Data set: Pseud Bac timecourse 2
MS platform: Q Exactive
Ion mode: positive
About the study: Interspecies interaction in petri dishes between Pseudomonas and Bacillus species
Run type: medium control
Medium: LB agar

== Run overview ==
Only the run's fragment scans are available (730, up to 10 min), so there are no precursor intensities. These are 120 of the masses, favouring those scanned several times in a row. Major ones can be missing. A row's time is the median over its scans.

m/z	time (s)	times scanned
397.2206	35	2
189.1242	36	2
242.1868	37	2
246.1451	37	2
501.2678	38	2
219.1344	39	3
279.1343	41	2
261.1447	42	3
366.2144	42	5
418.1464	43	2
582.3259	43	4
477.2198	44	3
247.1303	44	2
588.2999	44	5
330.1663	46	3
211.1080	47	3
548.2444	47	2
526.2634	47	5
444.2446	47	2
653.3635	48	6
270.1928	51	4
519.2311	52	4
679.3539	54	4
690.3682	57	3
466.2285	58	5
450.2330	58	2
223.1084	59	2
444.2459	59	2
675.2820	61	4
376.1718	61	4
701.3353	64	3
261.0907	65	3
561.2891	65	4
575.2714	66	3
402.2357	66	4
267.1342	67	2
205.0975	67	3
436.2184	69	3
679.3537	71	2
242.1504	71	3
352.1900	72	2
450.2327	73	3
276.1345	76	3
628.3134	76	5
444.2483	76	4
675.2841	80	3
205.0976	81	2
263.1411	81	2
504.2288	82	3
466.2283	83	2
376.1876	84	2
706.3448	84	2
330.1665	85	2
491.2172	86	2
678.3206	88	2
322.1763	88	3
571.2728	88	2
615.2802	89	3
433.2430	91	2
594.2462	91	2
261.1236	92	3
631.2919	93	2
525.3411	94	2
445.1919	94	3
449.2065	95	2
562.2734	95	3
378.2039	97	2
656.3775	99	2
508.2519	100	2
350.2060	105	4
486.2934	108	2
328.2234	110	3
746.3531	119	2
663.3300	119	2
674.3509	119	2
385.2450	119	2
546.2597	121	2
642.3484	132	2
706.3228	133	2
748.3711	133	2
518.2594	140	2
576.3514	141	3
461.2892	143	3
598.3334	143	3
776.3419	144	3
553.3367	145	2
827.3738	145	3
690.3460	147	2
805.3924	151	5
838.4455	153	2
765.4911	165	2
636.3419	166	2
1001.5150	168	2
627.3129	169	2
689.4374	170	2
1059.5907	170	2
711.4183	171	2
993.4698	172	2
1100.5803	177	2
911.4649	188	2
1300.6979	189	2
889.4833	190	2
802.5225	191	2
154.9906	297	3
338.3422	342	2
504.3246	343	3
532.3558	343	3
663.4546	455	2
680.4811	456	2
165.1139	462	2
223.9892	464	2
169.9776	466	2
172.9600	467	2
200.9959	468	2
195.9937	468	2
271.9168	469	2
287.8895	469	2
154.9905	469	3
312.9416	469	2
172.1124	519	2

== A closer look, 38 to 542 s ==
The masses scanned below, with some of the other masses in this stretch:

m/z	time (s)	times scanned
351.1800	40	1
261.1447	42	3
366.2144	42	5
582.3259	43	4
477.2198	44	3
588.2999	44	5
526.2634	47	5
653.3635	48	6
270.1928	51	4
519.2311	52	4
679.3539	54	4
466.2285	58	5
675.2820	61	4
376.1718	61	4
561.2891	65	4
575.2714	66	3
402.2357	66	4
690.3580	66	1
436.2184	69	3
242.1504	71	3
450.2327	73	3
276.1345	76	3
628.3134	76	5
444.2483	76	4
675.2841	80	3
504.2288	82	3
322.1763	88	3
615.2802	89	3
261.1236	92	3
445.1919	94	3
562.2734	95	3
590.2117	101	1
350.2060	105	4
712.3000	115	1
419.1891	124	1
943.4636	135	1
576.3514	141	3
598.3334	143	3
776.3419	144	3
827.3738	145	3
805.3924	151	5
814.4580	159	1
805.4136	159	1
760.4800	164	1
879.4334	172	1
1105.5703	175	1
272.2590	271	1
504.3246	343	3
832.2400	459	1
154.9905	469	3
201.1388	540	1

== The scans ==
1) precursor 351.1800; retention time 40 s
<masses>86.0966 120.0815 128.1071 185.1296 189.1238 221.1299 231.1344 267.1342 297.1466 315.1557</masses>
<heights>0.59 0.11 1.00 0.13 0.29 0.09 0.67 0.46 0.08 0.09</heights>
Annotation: Fragments with one fitting formula: 120.0815 C8H10N+, 86.0966 C5H12N+.

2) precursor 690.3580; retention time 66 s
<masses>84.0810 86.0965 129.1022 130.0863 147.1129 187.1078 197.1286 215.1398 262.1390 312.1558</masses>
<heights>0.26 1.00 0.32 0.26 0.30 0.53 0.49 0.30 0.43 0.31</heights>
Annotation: Fragments with one fitting formula: 147.1129 C6H15N2O2+, 86.0965 C5H12N+, 84.0810 C5H10N+.

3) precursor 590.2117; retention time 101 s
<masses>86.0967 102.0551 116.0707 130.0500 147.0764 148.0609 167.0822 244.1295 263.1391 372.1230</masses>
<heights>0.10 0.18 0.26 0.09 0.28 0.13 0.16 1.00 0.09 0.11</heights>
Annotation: Fragments with one fitting formula: 147.0764 C5H11N2O3+, 130.0500 C5H8NO3+, 116.0707 C5H10NO2+, 102.0551 C4H8NO2+, 86.0967 C5H12N+.

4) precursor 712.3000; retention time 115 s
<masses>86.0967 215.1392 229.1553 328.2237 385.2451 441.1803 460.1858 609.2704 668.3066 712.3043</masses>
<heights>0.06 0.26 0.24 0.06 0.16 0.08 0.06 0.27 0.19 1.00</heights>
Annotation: Fragments with one fitting formula: 86.0967 C5H12N+.

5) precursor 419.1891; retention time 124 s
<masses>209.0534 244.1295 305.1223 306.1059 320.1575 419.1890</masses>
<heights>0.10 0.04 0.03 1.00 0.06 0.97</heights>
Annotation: C18H28N4NaO6+; most likely C18H28N4O6 as [M+Na]+. No structure assigned. A better scan would help confirm this. Estimated probability 0.79.
Peak formulas, by exact mass: 419.1890 C18H28N4NaO6+ (precursor); 320.1575 C14H23N3NaO4+; 306.1059 C12H17N3NaO5+; 244.1295 C10H18N3O4+; 209.0534 C7H10N2NaO4+
Structure candidates for C18H28N4O6 [M+Na]+, most likely first: 7% CCC(C)C(NC(=O)C1CCCN1C(=O)CNC(=O)C1CCC(=O)N1)C(=O)O (in silico); 3% CC(C)CC(NC(=O)C1CCCN1C(=O)CNC(=O)C1CCC(=O)N1)C(=O)O (in silico); 90% something else

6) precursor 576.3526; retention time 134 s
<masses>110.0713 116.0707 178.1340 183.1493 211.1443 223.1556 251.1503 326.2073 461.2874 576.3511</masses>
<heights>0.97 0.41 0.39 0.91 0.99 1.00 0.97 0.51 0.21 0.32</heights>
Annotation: C28H46N7O6+; most likely C28H45N7O6 as [M+H]+. No structure assigned. Estimated probability 1.00.
Peak formulas, by exact mass: 576.3511 C28H46N7O6+ (precursor); 461.2874 C23H37N6O4+; 223.1556 C11H19N4O+; 211.1443 C11H19N2O2+; 183.1493 C10H19N2O+; 178.1340 C10H16N3+; 116.0707 C5H10NO2+; 110.0713 C5H8N3+

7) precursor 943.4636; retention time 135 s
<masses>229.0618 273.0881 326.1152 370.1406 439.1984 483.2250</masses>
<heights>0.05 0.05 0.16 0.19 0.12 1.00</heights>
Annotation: C40H72N8NaO12S2+; most likely C20H36N4O6S as [2M+Na]+. No structure assigned. Estimated probability 0.90. Likely class: Carboxylic acids and derivatives. This ion alone may not settle the call.

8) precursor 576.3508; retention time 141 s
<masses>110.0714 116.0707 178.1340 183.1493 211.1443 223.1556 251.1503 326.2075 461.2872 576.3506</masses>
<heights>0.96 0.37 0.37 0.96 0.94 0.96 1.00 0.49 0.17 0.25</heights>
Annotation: C28H46N7O6+; most likely C28H45N7O6 as [M+H]+. No structure assigned. Estimated probability 1.00.
Peak formulas, by exact mass: 576.3506 C28H46N7O6+ (precursor); 461.2872 C23H37N6O4+; 223.1556 C11H19N4O+; 211.1443 C11H19N2O2+; 183.1493 C10H19N2O+; 178.1340 C10H16N3+; 116.0707 C5H10NO2+; 110.0714 C5H8N3+

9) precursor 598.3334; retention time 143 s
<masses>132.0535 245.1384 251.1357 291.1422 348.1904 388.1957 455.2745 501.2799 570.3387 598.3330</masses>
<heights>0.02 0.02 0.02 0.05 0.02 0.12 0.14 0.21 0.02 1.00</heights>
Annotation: Comes out with scan 6, and the two masses fit one molecule, C28H45N7O6, as [M+H]+ there and [M+Na]+ here. So this ion is probably C28H45N7NaO6+.
Peak formulas, by exact mass: 598.3330 C28H45N7NaO6+ (precursor); 570.3387 C27H45N7NaO5+; 132.0535 C5H7N3Na+

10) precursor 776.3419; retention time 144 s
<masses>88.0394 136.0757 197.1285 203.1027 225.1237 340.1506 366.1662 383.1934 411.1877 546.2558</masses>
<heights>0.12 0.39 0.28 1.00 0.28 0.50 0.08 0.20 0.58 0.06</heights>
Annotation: C35H50N7O13+; most likely C35H49N7O13 as [M+H]+. No structure assigned. Estimated probability 0.94.
Peak formulas, by exact mass: 225.1237 C11H17N2O3+; 203.1027 C8H15N2O4+; 197.1285 C10H17N2O2+; 136.0757 C8H10NO+; 88.0394 C3H6NO2+
Structure candidates for C35H49N7O13 [M+H]+, most likely first: 10% CC(C)CC(NC(=O)C1CCC(=O)N1)C(=O)NC(CC(=O)O)C(=O)NC(C)C(=O)NC(Cc1ccc(O)cc1)C(=O)N1CCCC1C(=O)NC(CO)C(=O)O (in silico); 90% something else

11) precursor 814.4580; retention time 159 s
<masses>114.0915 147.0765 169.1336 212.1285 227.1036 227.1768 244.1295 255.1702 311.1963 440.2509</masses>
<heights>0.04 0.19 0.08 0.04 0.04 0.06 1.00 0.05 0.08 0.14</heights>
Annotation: C37H64N7O13+; most likely C37H63N7O13 as [M+H]+. No structure assigned. Estimated probability 0.75.
Peak formulas, by exact mass: 311.1963 C16H27N2O4+; 255.1702 C13H23N2O3+; 227.1768 C12H23N2O2+; 212.1285 C11H18NO3+; 169.1336 C9H17N2O+; 147.0765 C5H11N2O3+; 114.0915 C6H12NO+

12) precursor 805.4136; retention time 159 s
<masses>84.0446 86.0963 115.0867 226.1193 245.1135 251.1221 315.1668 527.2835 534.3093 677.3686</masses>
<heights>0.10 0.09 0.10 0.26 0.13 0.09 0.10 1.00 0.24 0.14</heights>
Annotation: Fragments with one fitting formula: 115.0867 C5H11N2O+, 86.0963 C5H12N+, 84.0446 C4H6NO+.

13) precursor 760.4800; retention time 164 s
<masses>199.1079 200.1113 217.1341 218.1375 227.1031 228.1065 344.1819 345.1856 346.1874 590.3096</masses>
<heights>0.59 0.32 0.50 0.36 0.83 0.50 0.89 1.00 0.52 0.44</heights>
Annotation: No confident match or formula.

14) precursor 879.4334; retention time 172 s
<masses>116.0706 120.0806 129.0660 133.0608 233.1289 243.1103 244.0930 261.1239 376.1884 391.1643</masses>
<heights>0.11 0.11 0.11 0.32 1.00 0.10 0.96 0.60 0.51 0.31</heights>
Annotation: Best ion formula, uncertain: C42H59N10O11+. A better scan would help confirm this. Estimated probability 0.73.
Peak formulas, by exact mass: 261.1239 C14H17N2O3+; 233.1289 C13H17N2O2+; 133.0608 C4H9N2O3+; 129.0660 C5H9N2O2+; 120.0806 C8H10N+; 116.0706 C5H10NO2+

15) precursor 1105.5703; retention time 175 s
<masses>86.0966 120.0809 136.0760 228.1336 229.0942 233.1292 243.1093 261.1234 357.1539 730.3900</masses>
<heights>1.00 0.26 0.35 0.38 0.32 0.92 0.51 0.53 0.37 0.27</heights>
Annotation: C53H77N12O14+; most likely C53H76N12O14 as [M+H]+. No structure assigned. Estimated probability 0.78.
Peak formulas, by exact mass: 261.1234 C14H17N2O3+; 233.1292 C13H17N2O2+; 228.1336 C10H18N3O3+; 136.0760 C8H10NO+; 120.0809 C8H10N+; 86.0966 C5H12N+

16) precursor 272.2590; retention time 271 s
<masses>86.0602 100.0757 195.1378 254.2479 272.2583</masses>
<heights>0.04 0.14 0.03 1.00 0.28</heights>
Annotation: C16H34NO2+; most likely C16H33NO2 as [M+H]+. No structure assigned. Estimated probability 0.81.
Peak formulas, by exact mass: 272.2583 C16H34NO2+ (precursor); 254.2479 C16H32NO+; 100.0757 C5H10NO+; 86.0602 C4H8NO+
Structure candidates for C16H33NO2 [M+H]+, most likely first: 11% CCCCCCCCCCCCN1CCOC(O)C1 (in silico); 89% something else

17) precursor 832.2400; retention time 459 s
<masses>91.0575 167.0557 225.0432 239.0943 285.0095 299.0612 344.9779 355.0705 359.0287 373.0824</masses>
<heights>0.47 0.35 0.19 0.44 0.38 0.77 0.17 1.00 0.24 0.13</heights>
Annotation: Reads as siloxane background ion. Estimated probability 0.95.

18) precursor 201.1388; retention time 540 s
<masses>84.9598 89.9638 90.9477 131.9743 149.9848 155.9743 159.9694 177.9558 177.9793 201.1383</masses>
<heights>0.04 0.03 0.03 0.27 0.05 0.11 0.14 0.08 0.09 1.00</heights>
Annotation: Reads as inorganic or metal-containing ion. Estimated probability 0.80.

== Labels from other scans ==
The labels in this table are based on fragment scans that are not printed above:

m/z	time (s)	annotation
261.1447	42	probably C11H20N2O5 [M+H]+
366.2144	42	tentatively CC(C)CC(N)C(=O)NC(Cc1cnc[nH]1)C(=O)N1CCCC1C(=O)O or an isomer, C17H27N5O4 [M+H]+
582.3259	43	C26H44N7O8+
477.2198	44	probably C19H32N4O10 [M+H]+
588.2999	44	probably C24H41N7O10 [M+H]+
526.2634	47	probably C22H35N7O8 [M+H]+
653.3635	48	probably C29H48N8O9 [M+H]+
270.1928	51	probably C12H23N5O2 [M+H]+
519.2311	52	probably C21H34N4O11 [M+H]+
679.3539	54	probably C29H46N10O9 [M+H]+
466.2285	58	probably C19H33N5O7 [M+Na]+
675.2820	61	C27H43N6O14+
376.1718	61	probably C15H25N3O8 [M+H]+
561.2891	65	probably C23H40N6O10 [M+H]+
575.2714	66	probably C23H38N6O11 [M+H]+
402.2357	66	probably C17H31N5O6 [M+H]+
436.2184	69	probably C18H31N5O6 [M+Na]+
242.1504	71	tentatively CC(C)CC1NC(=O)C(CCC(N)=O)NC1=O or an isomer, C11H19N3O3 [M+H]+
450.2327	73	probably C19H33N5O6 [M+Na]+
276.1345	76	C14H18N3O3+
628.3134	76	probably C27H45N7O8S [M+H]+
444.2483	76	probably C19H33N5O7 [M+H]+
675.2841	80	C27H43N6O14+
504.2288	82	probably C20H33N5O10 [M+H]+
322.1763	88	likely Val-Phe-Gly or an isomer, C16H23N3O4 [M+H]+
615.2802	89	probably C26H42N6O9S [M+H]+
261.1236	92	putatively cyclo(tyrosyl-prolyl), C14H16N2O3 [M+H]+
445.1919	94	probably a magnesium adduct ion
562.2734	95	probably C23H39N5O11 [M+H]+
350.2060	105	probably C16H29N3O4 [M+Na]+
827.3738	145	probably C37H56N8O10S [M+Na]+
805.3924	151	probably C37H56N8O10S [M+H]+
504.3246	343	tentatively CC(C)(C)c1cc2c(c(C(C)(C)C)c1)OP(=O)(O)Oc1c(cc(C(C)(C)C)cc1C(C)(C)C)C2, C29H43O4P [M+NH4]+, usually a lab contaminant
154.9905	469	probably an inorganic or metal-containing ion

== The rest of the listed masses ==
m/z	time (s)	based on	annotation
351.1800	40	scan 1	unassigned
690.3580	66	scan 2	unassigned
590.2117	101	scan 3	unassigned
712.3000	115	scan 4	unassigned
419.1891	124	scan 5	probably C18H28N4O6 [M+Na]+
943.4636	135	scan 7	probably C20H36N4O6S [2M+Na]+
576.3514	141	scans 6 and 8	probably C28H45N7O6 [M+H]+
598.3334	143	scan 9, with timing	probably [M+Na]+ of the molecule that gives 576.3514 (C28H45N7O6)
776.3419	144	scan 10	probably C35H49N7O13 [M+H]+
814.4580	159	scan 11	probably C37H63N7O13 [M+H]+
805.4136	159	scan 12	unassigned
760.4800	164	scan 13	unassigned
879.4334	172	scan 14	tentatively C42H59N10O11+
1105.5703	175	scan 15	probably C53H76N12O14 [M+H]+
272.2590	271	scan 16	probably C16H33NO2 [M+H]+
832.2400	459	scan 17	probably a siloxane background ion
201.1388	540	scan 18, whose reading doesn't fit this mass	unassigned

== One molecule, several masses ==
- At 141 s, 2 masses probably come from one molecule, C28H45N7O6: 576.3514 [M+H]+ and 598.3334 [M+Na]+.